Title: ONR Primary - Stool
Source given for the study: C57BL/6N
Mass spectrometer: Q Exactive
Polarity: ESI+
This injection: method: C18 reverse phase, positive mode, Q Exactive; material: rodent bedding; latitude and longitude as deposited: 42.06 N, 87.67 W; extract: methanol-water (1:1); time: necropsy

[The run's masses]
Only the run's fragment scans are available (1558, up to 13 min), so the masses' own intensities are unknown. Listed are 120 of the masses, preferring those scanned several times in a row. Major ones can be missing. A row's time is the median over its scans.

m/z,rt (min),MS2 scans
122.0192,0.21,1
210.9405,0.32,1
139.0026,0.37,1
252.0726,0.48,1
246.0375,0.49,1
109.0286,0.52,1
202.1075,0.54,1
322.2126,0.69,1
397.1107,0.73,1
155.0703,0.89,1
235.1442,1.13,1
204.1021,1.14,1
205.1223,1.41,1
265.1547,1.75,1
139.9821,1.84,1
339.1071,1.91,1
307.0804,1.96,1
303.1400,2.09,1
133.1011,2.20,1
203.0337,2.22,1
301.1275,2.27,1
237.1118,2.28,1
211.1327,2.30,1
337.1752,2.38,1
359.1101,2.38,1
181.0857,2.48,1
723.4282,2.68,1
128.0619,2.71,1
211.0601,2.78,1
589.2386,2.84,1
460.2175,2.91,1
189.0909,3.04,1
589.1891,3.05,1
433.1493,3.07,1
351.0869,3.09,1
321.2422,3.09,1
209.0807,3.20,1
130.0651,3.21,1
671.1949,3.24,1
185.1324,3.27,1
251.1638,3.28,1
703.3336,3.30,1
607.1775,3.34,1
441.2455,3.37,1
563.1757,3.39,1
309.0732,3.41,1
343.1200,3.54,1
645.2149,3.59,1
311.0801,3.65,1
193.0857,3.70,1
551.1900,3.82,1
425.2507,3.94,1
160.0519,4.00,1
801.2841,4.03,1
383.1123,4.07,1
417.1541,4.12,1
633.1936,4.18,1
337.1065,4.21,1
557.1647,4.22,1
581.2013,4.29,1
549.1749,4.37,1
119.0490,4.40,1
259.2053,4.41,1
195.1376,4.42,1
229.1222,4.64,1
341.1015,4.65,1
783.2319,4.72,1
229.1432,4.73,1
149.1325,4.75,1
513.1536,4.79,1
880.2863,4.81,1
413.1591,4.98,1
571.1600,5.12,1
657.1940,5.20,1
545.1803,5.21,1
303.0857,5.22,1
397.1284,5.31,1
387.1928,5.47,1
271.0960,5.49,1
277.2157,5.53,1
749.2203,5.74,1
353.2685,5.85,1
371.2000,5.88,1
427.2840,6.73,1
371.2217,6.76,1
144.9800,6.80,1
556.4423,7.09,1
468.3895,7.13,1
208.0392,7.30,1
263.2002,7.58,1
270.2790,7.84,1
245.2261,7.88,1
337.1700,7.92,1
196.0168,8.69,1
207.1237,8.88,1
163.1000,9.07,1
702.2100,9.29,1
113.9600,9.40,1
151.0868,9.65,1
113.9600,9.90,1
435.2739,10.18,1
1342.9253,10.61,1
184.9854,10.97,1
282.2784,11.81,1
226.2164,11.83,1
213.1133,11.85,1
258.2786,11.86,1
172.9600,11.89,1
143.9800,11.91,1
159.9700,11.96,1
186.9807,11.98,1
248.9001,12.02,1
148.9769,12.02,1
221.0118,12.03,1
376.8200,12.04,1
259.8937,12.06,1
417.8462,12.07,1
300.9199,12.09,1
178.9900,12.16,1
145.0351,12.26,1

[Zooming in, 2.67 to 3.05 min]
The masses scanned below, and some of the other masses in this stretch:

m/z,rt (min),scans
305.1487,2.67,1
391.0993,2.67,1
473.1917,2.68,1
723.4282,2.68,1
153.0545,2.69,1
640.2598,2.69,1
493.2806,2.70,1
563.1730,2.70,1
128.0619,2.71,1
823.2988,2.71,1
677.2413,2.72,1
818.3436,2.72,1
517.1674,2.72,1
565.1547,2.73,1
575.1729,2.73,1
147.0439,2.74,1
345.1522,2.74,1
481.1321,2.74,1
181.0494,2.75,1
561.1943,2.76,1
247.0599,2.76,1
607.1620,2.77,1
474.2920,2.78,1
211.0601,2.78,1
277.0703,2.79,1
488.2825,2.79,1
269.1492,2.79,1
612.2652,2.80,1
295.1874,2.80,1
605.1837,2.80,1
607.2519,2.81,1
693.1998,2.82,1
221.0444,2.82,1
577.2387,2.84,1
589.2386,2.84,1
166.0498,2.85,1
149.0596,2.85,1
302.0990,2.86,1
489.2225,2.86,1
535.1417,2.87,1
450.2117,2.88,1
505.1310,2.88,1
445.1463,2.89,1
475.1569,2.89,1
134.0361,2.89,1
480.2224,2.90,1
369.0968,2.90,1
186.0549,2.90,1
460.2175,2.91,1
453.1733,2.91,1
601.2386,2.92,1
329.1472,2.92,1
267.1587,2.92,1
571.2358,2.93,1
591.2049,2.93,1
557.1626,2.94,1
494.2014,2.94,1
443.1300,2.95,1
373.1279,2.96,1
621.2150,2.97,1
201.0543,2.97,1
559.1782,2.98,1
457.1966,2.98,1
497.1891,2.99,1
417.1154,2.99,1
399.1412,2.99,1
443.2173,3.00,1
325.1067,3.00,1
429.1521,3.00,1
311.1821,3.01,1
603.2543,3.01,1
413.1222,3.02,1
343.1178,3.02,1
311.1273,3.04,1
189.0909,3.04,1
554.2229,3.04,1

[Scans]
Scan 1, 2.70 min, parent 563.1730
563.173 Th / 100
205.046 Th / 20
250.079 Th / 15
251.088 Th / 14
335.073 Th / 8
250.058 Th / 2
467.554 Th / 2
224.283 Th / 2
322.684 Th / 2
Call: Ion C25H32NaO13+, likely [M+Na]+ of C25H32O13; structure open.

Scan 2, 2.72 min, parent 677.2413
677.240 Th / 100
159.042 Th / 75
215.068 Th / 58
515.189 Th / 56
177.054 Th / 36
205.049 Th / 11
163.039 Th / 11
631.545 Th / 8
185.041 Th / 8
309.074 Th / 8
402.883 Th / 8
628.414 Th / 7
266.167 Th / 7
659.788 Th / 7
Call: Ion C31H42NaO15+, likely [M+Na]+ of C31H42O15; structure open. This ion alone may not settle the call.
Peak assignments: m/z 159.042 C8H8NaO2+; m/z 163.039 C9H7O3+; m/z 177.054 C10H9O3+; m/z 205.049 C11H9O4+; m/z 215.068 C11H12NaO3+; m/z 309.074 C16H14NaO5+; m/z 515.189 C25H32NaO10+ (C6H10O5 lost); m/z 677.240 C31H42NaO15+ precursor

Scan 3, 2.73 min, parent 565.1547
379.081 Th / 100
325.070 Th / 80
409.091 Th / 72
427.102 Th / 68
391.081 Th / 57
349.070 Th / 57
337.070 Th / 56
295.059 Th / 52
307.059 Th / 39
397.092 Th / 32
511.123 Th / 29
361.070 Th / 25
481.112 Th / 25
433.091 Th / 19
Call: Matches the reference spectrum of Isoschaftoside. Formula C26H28O14, ion [M+H]+, structure O=c1cc(-c2ccc(O)cc2)oc2c(C3OC(CO)C(O)C(O)C3O)c(O)c(C3OCC(O)C(O)C3O)c(O)c12.
Peak assignments: m/z 295.059 C17H11O5+; m/z 307.059 C18H11O5+; m/z 325.070 C18H13O6+; m/z 337.070 C19H13O6+; m/z 397.092 C21H17O8+ (C5H12O6 lost); m/z 427.102 C22H19O9+ (C4H10O5 lost); m/z 433.091 C24H17O8+; m/z 481.112 C25H21O10+; m/z 511.123 C26H23O11+ (3 H2O lost)

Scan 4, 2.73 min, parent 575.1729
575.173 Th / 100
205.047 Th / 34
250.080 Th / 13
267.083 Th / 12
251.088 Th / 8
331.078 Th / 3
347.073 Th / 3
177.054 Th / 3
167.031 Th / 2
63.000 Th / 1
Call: Ion C26H32NaO13+, likely [M+Na]+ of C26H32O13; structure open.
Peak assignments: m/z 167.031 C6H8NaO4+; m/z 205.047 C9H10NaO4+; m/z 251.088 C11H16NaO5+; m/z 267.083 C11H16NaO6+; m/z 331.078 C15H16NaO7+; m/z 347.073 C15H16NaO8+; m/z 575.173 C26H32NaO13+ precursor

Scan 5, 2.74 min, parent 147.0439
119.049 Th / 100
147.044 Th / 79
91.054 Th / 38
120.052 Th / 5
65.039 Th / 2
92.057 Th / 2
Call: The ion is C9H7O2+. Possibly formed in the source.
Peak assignments: m/z 91.054 C7H7+ (C2O2 lost); m/z 119.049 C8H7O+ (CO lost); m/z 147.044 C9H7O2+ precursor

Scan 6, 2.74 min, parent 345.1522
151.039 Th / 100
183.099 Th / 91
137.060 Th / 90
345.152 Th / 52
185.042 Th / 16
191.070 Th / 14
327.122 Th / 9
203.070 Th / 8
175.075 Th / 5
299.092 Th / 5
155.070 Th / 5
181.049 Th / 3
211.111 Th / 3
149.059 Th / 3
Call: Best ion formula, uncertain: C14H26NaO8+. A better scan would help confirm this.
Peak assignments: m/z 137.060 C8H9O2+; m/z 151.039 C8H7O3+; m/z 155.070 C8H11O3+; m/z 175.075 C11H11O2+; m/z 183.099 C8H16NaO3+ (C6H10O5 lost); m/z 185.042 C6H10NaO5+ (C8H16O3 lost); m/z 191.070 C11H11O3+; m/z 203.070 C12H11O3+; m/z 345.152 C14H26NaO8+ precursor

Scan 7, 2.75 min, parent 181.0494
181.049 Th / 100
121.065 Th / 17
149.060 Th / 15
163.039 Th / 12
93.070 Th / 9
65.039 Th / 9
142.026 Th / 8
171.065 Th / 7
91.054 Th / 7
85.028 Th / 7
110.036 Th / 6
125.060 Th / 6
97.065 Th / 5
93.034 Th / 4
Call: The ion is C9H9O4+.
Peak assignments: m/z 65.039 C5H5+ (C4H4O4 lost); m/z 85.028 C4H5O2+ (C5H4O2 lost); m/z 91.054 C7H7+ (C2H2O4 lost); m/z 93.034 C6H5O+ (C3H4O3 lost); m/z 93.070 C7H9+ (C2O4 lost); m/z 97.065 C6H9O+ (C3O3 lost); m/z 110.036 C6H6O2+•; m/z 125.060 C7H9O2+ (C2O2 lost); m/z 142.026 C6H6O4+•; m/z 163.039 C9H7O3+ (H2O lost); m/z 181.049 C9H9O4+ precursor

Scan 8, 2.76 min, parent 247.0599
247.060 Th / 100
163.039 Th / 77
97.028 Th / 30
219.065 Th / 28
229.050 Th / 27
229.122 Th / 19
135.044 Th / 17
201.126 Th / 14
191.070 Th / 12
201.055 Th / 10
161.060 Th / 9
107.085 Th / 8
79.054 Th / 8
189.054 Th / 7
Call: The ion is C13H11O5+.
Peak assignments: m/z 79.054 C6H7+ (C7H4O5 lost); m/z 97.028 C5H5O2+ (C8H6O3 lost); m/z 135.044 C8H7O2+ (C5H4O3 lost); m/z 161.060 C10H9O2+ (C3H2O3 lost); m/z 163.039 C9H7O3+ (C4H4O2 lost); m/z 189.054 C11H9O3+ (C2H2O2 lost); m/z 191.070 C11H11O3+ (C2O2 lost); m/z 201.055 C12H9O3+ (CH2O2 lost); m/z 219.065 C12H11O4+ (CO lost); m/z 229.050 C13H9O4+ (H2O lost); m/z 247.060 C13H11O5+ precursor

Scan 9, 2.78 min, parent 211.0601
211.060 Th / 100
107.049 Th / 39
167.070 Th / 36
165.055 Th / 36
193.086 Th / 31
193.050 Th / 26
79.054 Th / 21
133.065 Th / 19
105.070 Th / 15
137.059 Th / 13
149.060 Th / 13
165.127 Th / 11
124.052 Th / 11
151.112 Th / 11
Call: The ion is C10H11O5+.
Peak assignments: m/z 79.054 C6H7+ (C4H4O5 lost); m/z 105.070 C8H9+ (C2H2O5 lost); m/z 107.049 C7H7O+ (C3H4O4 lost); m/z 124.052 C7H8O2+•; m/z 133.065 C9H9O+ (CH2O4 lost); m/z 137.059 C8H9O2+ (C2H2O3 lost); m/z 149.060 C9H9O2+ (CH2O3 lost); m/z 165.055 C9H9O3+ (CH2O2 lost); m/z 167.070 C9H11O3+ (CO2 lost); m/z 193.050 C10H9O4+ (H2O lost); m/z 211.060 C10H11O5+ precursor

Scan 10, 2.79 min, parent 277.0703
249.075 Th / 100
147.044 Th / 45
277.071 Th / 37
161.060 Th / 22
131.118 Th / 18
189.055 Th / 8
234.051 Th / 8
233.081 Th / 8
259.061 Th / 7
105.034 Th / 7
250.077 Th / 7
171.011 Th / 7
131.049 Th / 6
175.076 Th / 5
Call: The ion is C14H13O6+.
Peak assignments: m/z 105.034 C7H5O+ (C7H8O5 lost); m/z 131.049 C9H7O+ (C5H6O5 lost); m/z 147.044 C9H7O2+ (C5H6O4 lost); m/z 161.060 C10H9O2+ (C4H4O4 lost); m/z 175.076 C11H11O2+ (C3H2O4 lost); m/z 189.055 C11H9O3+ (C3H4O3 lost); m/z 233.081 C13H13O4+ (CO2 lost); m/z 249.075 C13H13O5+ (CO lost); m/z 259.061 C14H11O5+ (H2O lost); m/z 277.071 C14H13O6+ precursor

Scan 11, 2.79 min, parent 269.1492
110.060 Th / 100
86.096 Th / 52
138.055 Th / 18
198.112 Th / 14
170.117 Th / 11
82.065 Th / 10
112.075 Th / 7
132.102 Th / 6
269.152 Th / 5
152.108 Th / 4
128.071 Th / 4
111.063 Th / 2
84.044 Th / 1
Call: Ion C13H21N2O4+, likely [M+H]+ of C13H20N2O4; structure open.
Peak assignments: m/z 82.065 C5H8N+ (C8H13NO4 lost); m/z 86.096 C5H12N+ (C8H9NO4 lost); m/z 110.060 C6H8NO+ (C7H13NO3 lost); m/z 112.075 C6H10NO+ (C7H11NO3 lost); m/z 132.102 C6H14NO2+ (C7H7NO2 lost); m/z 138.055 C7H8NO2+ (C6H13NO2 lost); m/z 152.108 C9H14NO+ (C4H7NO3 lost); m/z 170.117 C9H16NO2+ (C4H5NO2 lost); m/z 198.112 C10H16NO3+ (C3H5NO lost); m/z 269.152 C13H21N2O4+ precursor

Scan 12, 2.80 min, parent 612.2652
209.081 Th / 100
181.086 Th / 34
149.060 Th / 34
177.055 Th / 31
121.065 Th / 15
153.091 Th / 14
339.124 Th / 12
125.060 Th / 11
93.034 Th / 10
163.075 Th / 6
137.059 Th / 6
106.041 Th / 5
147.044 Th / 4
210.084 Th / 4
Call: Ion C29H42NO13+, likely [M+NH4]+ of C29H38O13; structure open.
Peak assignments: m/z 93.034 C6H5O+; m/z 121.065 C8H9O+; m/z 125.060 C7H9O2+; m/z 137.059 C8H9O2+; m/z 147.044 C9H7O2+; m/z 149.060 C9H9O2+; m/z 153.091 C9H13O2+; m/z 163.075 C10H11O2+; m/z 177.055 C10H9O3+; m/z 181.086 C10H13O3+; m/z 209.081 C11H13O4+

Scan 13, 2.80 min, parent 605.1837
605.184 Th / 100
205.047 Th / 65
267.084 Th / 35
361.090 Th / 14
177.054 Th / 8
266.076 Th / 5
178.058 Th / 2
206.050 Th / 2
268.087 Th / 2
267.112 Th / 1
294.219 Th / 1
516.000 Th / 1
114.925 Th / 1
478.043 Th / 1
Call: Ion C27H34NaO14+, likely [M+Na]+ of C27H34O14; structure open.
Peak assignments: m/z 177.054 C10H9O3+; m/z 205.047 C9H10NaO4+; m/z 267.084 C11H16NaO6+; m/z 361.090 C16H18NaO8+; m/z 605.184 C27H34NaO14+ precursor

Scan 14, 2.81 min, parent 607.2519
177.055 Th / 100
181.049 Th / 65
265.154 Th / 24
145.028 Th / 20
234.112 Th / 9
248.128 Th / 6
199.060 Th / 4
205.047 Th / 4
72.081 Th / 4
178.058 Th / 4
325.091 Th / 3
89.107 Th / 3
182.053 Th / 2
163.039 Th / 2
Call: The ion is C29H39N2O12+.
Peak assignments: m/z 145.028 C9H5O2+; m/z 177.055 C10H9O3+; m/z 181.049 C9H9O4+; m/z 199.060 C9H11O5+; m/z 234.112 C13H16NO3+; m/z 248.128 C14H18NO3+; m/z 265.154 C14H21N2O3+

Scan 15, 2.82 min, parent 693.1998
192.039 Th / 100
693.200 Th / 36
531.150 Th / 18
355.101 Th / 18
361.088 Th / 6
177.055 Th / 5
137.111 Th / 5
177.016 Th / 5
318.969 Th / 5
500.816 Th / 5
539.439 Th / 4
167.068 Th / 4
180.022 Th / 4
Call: Ion C30H38NaO17+, likely [M+Na]+ of C30H38O17; structure open. Likely class: Organooxygen compounds.
Ranked candidates for C30H38O17 [M+Na]+: COc1cc(C=CC(=O)OCC2OC(Oc3cc(OC)c(OC4OC(CO)C(O)C(O)C4O)c(OC)c3)C(O)C(O)C2O)ccc1O (in silico), p=0.13; something else, p=0.87
Peak assignments: m/z 177.016 C7H6NaO4+; m/z 177.055 C10H9O3+; m/z 192.039 C8H9NaO4+•; m/z 355.101 C14H20NaO9+; m/z 361.088 C16H18NaO8+; m/z 531.150 C26H27O12+; m/z 693.200 C30H38NaO17+ precursor

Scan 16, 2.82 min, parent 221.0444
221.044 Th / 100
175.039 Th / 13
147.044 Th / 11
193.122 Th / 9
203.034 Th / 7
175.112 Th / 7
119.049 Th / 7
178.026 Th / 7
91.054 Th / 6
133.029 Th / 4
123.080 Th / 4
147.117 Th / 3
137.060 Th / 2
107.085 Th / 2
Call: Ion C11H9O5+, likely [M+H]+ of C11H8O5; structure open.
Peak assignments: m/z 91.054 C7H7+ (C4H2O5 lost); m/z 119.049 C8H7O+ (C3H2O4 lost); m/z 133.029 C8H5O2+ (C3H4O3 lost); m/z 137.060 C8H9O2+ (C3O3 lost); m/z 147.044 C9H7O2+ (C2H2O3 lost); m/z 175.039 C10H7O3+ (CH2O2 lost); m/z 178.026 C9H6O4+•; m/z 203.034 C11H7O4+ (H2O lost); m/z 221.044 C11H9O5+ precursor

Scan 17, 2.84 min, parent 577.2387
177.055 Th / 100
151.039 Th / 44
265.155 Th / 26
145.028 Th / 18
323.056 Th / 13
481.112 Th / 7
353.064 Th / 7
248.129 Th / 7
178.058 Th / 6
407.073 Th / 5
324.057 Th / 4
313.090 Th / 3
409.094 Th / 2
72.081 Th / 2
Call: Ion C28H37N2O11+, likely [M+H]+ of C28H36N2O11; structure open.
Peak assignments: m/z 145.028 C9H5O2+; m/z 151.039 C8H7O3+; m/z 177.055 C10H9O3+; m/z 248.129 C14H18NO3+; m/z 265.155 C14H21N2O3+; m/z 407.073 C17H15N2O10+ (C11H22O lost)

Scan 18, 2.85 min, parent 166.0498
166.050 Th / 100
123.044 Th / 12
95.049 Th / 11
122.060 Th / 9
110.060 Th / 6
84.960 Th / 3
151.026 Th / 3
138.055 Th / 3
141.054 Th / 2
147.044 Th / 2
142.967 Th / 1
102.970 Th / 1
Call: [M+H]+ of C8H7NO3. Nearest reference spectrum Coixol, c1cc(OC)cc2oc(=O)[nH]c12; the fit is partial, so an isomer is as likely.
Peak assignments: m/z 95.049 C6H7O+ (C2HNO2 lost); m/z 110.060 C6H8NO+ (C2O2 lost); m/z 122.060 C7H8NO+ (CO2 lost); m/z 123.044 C7H7O2+ (HNCO lost); m/z 138.055 C7H8NO2+ (CO lost); m/z 151.026 C7H5NO3+•; m/z 166.050 C8H8NO3+ precursor

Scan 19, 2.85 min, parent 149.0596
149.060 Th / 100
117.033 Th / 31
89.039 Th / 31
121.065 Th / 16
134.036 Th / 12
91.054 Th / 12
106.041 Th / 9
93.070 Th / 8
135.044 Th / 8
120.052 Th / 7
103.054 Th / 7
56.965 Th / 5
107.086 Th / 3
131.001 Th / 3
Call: The ion is C9H9O2+.
Peak assignments: m/z 89.039 C7H5+ (C2H4O2 lost); m/z 91.054 C7H7+ (C2H2O2 lost); m/z 93.070 C7H9+ (C2O2 lost); m/z 103.054 C8H7+ (CH2O2 lost); m/z 106.041 C7H6O+•; m/z 117.033 C8H5O+ (CH4O lost); m/z 121.065 C8H9O+ (CO lost); m/z 134.036 C8H6O2+•; m/z 135.044 C8H7O2+ (CH2 lost); m/z 149.060 C9H9O2+ precursor

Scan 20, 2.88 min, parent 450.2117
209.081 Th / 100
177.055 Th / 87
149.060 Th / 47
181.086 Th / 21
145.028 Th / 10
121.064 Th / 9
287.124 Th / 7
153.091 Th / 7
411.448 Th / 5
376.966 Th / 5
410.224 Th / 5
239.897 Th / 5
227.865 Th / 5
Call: Ion C23H32NO8+, likely [M+NH4]+ of C23H28O8; structure open.
Peak assignments: m/z 121.064 C8H9O+; m/z 145.028 C9H5O2+; m/z 149.060 C9H9O2+; m/z 153.091 C9H13O2+; m/z 177.055 C10H9O3+; m/z 181.086 C10H13O3+; m/z 209.081 C11H13O4+

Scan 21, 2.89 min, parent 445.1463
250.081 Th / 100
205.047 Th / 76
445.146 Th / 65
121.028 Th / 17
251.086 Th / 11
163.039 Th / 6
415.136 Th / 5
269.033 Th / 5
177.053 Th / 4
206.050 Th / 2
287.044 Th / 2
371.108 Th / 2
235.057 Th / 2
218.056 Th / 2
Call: Ion C21H26NaO9+, likely [M+Na]+ of C21H26O9; structure open.
Peak assignments: m/z 121.028 C7H5O2+; m/z 163.039 C9H7O3+; m/z 205.047 C9H10NaO4+; m/z 250.081 C11H15NaO5+•; m/z 415.136 C20H24NaO8+ (CH2O lost); m/z 445.146 C21H26NaO9+ precursor

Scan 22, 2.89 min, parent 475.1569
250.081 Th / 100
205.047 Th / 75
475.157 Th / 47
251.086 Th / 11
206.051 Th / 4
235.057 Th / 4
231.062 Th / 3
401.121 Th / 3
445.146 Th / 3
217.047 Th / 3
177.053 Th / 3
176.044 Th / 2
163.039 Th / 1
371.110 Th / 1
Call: Ion C22H28NaO10+, likely [M+Na]+ of C22H28O10; structure open.
Peak assignments: m/z 205.047 C9H10NaO4+; m/z 250.081 C11H15NaO5+•; m/z 475.157 C22H28NaO10+ precursor

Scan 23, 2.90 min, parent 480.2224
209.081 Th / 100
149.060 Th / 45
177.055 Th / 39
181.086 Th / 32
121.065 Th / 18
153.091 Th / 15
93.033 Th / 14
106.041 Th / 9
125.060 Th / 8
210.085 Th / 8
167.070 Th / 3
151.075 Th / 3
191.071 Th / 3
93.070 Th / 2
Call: Ion C24H34NO9+, likely [M+NH4]+ of C24H30O9; structure open.
Peak assignments: m/z 93.033 C6H5O+; m/z 121.065 C8H9O+; m/z 125.060 C7H9O2+; m/z 149.060 C9H9O2+; m/z 153.091 C9H13O2+; m/z 177.055 C10H9O3+; m/z 181.086 C10H13O3+; m/z 209.081 C11H13O4+

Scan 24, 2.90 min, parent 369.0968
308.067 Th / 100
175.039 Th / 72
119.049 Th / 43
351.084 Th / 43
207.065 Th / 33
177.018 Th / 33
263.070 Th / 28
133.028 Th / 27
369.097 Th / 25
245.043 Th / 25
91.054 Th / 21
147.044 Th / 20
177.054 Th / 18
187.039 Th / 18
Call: Best ion formula, uncertain: C20H17O7+.
Peak assignments: m/z 91.054 C7H7+; m/z 119.049 C8H7O+; m/z 133.028 C8H5O2+; m/z 147.044 C9H7O2+; m/z 175.039 C10H7O3+ (C10H10O4 lost); m/z 177.018 C9H5O4+ (C11H12O3 lost); m/z 177.054 C10H9O3+ (C10H8O4 lost); m/z 187.039 C11H7O3+ (C9H10O4 lost); m/z 207.065 C11H11O4+ (C9H6O3 lost); m/z 263.070 C17H11O3+ (C3H6O4 lost); m/z 308.067 C18H12O5+•; m/z 369.097 C20H17O7+ precursor

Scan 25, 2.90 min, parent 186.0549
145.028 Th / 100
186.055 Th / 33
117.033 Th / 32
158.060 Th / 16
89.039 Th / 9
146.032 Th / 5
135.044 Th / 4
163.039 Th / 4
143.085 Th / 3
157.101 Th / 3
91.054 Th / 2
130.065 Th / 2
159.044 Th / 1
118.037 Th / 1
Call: The ion is C11H8NO2+.
Peak assignments: m/z 89.039 C7H5+ (C4H3NO2 lost); m/z 117.033 C8H5O+ (C3H3NO lost); m/z 145.028 C9H5O2+ (C2H3N lost); m/z 158.060 C10H8NO+ (CO lost); m/z 186.055 C11H8NO2+ precursor

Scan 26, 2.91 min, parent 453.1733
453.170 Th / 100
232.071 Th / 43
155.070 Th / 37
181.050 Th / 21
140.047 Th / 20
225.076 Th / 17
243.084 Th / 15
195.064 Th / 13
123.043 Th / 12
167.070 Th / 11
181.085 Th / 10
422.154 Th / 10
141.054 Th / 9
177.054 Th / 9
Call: Elutes with scan 22, and together they fit one molecule, C22H28O10, as [M+Na]+ there and [M+H]+ here. From this scan alone: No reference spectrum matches. No formula scored well. Low-mass fragments fit 155.070 C8H11O3+.

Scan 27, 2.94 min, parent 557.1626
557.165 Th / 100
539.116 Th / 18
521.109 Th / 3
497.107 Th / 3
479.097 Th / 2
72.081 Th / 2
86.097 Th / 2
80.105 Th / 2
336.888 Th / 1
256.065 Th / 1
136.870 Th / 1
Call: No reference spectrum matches. No formula scored well. Low-mass fragments fit 86.097 C5H12N+, 72.081 C4H10N+.

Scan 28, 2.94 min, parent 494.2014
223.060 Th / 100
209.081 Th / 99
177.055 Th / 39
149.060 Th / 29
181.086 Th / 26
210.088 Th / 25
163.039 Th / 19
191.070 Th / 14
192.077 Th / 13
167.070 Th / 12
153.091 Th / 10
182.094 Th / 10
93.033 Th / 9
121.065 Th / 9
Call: Ion C24H32NO10+, likely [M+NH4]+ of C24H28O10; structure open.
Ranked candidates for C24H28O10 [M+NH4]+: COc1cc(C(=O)C(COC(C)=O)Oc2c(OC)cc(C)cc2OC)cc(OC)c1OC(C)=O, p=0.08; COc1cc(C(OC(C)=O)C(C)Oc2c(OC)cc(C=CC(=O)O)cc2OC)cc(OC)c1O (in silico), p=0.04; something else, p=0.88
Peak assignments: m/z 93.033 C6H5O+; m/z 121.065 C8H9O+; m/z 149.060 C9H9O2+; m/z 153.091 C9H13O2+; m/z 163.039 C9H7O3+; m/z 167.070 C9H11O3+; m/z 177.055 C10H9O3+; m/z 181.086 C10H13O3+; m/z 191.070 C11H11O3+; m/z 192.077 C11H12O3+•; m/z 209.081 C11H13O4+; m/z 210.088 C11H14O4+•; m/z 223.060 C11H11O5+

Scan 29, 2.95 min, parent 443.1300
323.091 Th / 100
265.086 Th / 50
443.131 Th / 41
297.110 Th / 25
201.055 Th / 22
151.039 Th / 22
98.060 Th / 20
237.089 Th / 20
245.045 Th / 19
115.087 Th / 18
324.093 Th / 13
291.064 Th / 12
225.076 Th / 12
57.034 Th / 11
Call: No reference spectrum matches. Candidate ion formulas, none certain: C19H19N6O7+ 0.09. Low-mass fragments fit 115.087 C5H11N2O+, 98.060 C5H8NO+, 57.034 C3H5O+.

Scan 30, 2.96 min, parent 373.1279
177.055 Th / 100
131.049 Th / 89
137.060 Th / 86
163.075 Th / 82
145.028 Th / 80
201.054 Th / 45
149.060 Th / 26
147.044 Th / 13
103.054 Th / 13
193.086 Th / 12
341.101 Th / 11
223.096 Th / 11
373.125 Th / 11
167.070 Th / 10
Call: The ion is C20H21O7+.
Peak assignments: m/z 103.054 C8H7+; m/z 131.049 C9H7O+; m/z 137.060 C8H9O2+; m/z 145.028 C9H5O2+; m/z 147.044 C9H7O2+; m/z 149.060 C9H9O2+; m/z 163.075 C10H11O2+; m/z 167.070 C9H11O3+; m/z 177.055 C10H9O3+ (C10H12O4 lost); m/z 193.086 C11H13O3+ (C9H8O4 lost); m/z 201.054 C12H9O3+ (C8H12O4 lost); m/z 223.096 C12H15O4+ (C8H6O3 lost); m/z 341.101 C19H17O6+ (CH4O lost); m/z 373.125 C20H21O7+ precursor

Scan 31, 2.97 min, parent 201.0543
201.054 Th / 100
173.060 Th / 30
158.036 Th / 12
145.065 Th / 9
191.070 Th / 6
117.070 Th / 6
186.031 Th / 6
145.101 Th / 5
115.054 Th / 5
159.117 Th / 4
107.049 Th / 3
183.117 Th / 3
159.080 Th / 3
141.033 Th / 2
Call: The ion is C12H9O3+.
Peak assignments: m/z 115.054 C9H7+ (C3H2O3 lost); m/z 117.070 C9H9+ (C3O3 lost); m/z 145.065 C10H9O+ (C2O2 lost); m/z 158.036 C10H6O2+•; m/z 173.060 C11H9O2+ (CO lost); m/z 186.031 C11H6O3+•; m/z 201.054 C12H9O3+ precursor

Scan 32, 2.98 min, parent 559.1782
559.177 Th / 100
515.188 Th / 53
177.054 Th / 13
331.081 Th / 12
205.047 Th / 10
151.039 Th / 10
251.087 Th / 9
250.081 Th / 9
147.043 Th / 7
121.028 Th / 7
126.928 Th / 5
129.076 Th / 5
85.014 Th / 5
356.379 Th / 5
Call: Ion C26H32NaO12+, likely [M+Na]+ of C26H32O12; structure open.
Peak assignments: m/z 121.028 C7H5O2+; m/z 147.043 C9H7O2+; m/z 151.039 C8H7O3+; m/z 177.054 C10H9O3+; m/z 205.047 C9H10NaO4+; m/z 250.081 C11H15NaO5+•; m/z 331.081 C17H15O7+; m/z 515.188 C25H32NaO10+ (CO2 lost); m/z 559.177 C26H32NaO12+ precursor

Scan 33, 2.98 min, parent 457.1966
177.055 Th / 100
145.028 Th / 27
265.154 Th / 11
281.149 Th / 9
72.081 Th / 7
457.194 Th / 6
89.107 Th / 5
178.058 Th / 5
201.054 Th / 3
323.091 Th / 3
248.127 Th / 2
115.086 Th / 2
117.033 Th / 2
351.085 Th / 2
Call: Ion C24H29N2O7+, likely [M+H]+ of C24H28N2O7; structure open.
Peak assignments: m/z 72.081 C4H10N+; m/z 89.107 C4H13N2+; m/z 145.028 C9H5O2+; m/z 177.055 C10H9O3+; m/z 265.154 C14H21N2O3+ (C10H8O4 lost); m/z 281.149 C14H21N2O4+ (C10H8O3 lost); m/z 457.194 C24H29N2O7+ precursor

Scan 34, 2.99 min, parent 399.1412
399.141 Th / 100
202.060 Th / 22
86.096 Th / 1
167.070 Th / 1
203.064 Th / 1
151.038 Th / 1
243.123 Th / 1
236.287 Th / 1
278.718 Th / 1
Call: Ion C20H24NaO7+, likely [M+Na]+ of C20H24O7; structure open.
Ranked candidates for C20H24O7 [M+Na]+: COc1cc(C(O)C(CO)Oc2ccc(C=CCO)cc2OC)ccc1O, p=0.20; something else, p=0.80
Peak assignments: m/z 202.060 C10H11NaO3+•; m/z 399.141 C20H24NaO7+ precursor

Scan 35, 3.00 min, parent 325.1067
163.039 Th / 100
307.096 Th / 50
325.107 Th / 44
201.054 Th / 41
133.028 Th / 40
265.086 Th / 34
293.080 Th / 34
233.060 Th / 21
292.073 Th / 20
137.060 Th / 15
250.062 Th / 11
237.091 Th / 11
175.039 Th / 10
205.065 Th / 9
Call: The ion is C19H17O5+.
Peak assignments: m/z 133.028 C8H5O2+ (C11H12O3 lost); m/z 137.060 C8H9O2+ (C11H8O3 lost); m/z 163.039 C9H7O3+ (C10H10O2 lost); m/z 175.039 C10H7O3+ (C9H10O2 lost); m/z 201.054 C12H9O3+ (C7H8O2 lost); m/z 205.065 C15H9O+ (C4H8O4 lost); m/z 233.060 C16H9O2+ (C3H8O3 lost); m/z 237.091 C16H13O2+ (C3H4O3 lost); m/z 250.062 C16H10O3+•; m/z 265.086 C17H13O3+ (C2H4O2 lost); m/z 292.073 C18H12O4+•; m/z 293.080 C18H13O4+ (CH4O lost); m/z 307.096 C19H15O4+ (H2O lost); m/z 325.107 C19H17O5+ precursor

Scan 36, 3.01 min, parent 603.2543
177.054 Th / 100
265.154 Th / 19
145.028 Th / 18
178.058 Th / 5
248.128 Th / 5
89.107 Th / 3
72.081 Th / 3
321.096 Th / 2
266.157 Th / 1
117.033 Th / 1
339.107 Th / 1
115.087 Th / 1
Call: The ion is C30H39N2O11+.
Peak assignments: m/z 145.028 C9H5O2+; m/z 177.054 C10H9O3+; m/z 248.128 C14H18NO3+; m/z 265.154 C14H21N2O3+

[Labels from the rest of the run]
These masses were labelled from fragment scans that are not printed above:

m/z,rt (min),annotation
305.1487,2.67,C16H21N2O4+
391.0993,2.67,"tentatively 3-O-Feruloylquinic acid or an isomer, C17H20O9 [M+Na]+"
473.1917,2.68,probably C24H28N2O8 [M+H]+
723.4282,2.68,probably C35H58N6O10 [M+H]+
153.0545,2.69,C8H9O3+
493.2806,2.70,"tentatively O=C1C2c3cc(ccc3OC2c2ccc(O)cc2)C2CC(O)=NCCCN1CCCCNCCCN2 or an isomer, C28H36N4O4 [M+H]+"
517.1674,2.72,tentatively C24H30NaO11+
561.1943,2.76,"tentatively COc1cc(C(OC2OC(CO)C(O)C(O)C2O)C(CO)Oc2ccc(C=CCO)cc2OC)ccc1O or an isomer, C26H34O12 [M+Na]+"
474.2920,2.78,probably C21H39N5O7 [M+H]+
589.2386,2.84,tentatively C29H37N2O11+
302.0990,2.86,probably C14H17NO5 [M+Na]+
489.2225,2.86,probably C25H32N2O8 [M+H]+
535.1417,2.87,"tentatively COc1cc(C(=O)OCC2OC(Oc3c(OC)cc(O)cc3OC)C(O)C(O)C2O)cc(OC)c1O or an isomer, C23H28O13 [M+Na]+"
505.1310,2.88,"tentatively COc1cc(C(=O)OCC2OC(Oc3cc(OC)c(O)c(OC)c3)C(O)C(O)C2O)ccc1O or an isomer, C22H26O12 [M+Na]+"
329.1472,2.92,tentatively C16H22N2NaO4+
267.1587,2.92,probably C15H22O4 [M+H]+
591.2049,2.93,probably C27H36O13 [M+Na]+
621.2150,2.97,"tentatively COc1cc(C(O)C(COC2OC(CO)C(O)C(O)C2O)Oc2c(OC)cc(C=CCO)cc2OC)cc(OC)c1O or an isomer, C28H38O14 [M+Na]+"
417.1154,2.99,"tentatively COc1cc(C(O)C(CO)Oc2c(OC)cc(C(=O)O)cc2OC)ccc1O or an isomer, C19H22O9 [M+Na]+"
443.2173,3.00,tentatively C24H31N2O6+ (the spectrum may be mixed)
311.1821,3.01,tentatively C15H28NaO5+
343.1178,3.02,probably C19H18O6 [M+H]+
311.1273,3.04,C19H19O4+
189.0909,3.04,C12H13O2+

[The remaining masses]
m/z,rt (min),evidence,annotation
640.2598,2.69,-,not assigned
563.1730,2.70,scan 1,probably C25H32O13 [M+Na]+
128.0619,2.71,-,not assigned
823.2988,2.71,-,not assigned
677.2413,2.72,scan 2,probably C31H42O15 [M+Na]+
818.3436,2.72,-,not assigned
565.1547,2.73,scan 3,"putatively Isoschaftoside, C26H28O14 [M+H]+"
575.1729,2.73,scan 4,probably C26H32O13 [M+Na]+
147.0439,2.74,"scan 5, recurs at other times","C9H7O2+ (perhaps background, or a peak's tail)"
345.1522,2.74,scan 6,tentatively C14H26NaO8+
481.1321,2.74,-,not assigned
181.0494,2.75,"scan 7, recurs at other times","C9H9O4+ (perhaps background, or a peak's tail)"
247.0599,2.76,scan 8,C13H11O5+
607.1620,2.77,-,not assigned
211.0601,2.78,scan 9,C10H11O5+
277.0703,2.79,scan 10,C14H13O6+
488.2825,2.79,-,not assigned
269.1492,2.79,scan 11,probably C13H20N2O4 [M+H]+
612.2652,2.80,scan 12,probably C29H38O13 [M+NH4]+
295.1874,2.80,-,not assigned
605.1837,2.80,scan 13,probably C27H34O14 [M+Na]+
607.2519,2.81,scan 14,C29H39N2O12+
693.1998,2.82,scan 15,probably C30H38O17 [M+Na]+
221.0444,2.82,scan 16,probably C11H8O5 [M+H]+
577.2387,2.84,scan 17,probably C28H36N2O11 [M+H]+
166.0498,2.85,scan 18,"tentatively Coixol or an isomer, C8H7NO3 [M+H]+"
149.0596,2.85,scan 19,C9H9O2+
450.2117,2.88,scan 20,probably C23H28O8 [M+NH4]+
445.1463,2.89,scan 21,probably C21H26O9 [M+Na]+
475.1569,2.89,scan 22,probably C22H28O10 [M+Na]+
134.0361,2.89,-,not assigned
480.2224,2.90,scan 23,probably C24H30O9 [M+NH4]+
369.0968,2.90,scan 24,tentatively C20H17O7+
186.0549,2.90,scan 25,C11H8NO2+
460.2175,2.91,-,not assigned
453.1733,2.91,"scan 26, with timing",probably [M+H]+ of the molecule that gives 475.1569 (C22H28O10)
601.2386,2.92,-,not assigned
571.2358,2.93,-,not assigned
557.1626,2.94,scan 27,not assigned
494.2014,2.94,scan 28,probably C24H28O10 [M+NH4]+
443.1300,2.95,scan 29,not assigned
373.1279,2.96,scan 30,C20H21O7+
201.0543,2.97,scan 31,C12H9O3+
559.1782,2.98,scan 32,probably C26H32O12 [M+Na]+
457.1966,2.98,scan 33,probably C24H28N2O7 [M+H]+
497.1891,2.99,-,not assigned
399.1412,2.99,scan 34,probably C20H24O7 [M+Na]+
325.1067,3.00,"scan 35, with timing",probably [M+H-H2O]+ of the molecule that gives 343.1178 (C19H18O6)
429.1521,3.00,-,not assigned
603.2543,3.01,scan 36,C30H39N2O11+
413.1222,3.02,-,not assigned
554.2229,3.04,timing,probably [M+NH4]+ of the molecule that gives 559.1782 (C26H32O12)

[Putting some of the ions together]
- At 2.89 min, 2 masses probably come from one molecule, C22H28O10: 475.1569 [M+Na]+ and 453.1733 [M+H]+.
- At 2.98 min, 2 masses probably come from one molecule, C26H32O12: 559.1782 [M+Na]+ and 554.2229 [M+NH4]+.
- At 3.02 min, 2 masses probably come from one molecule, C19H18O6: 343.1178 [M+H]+ and 325.1067 [M+H-H2O]+.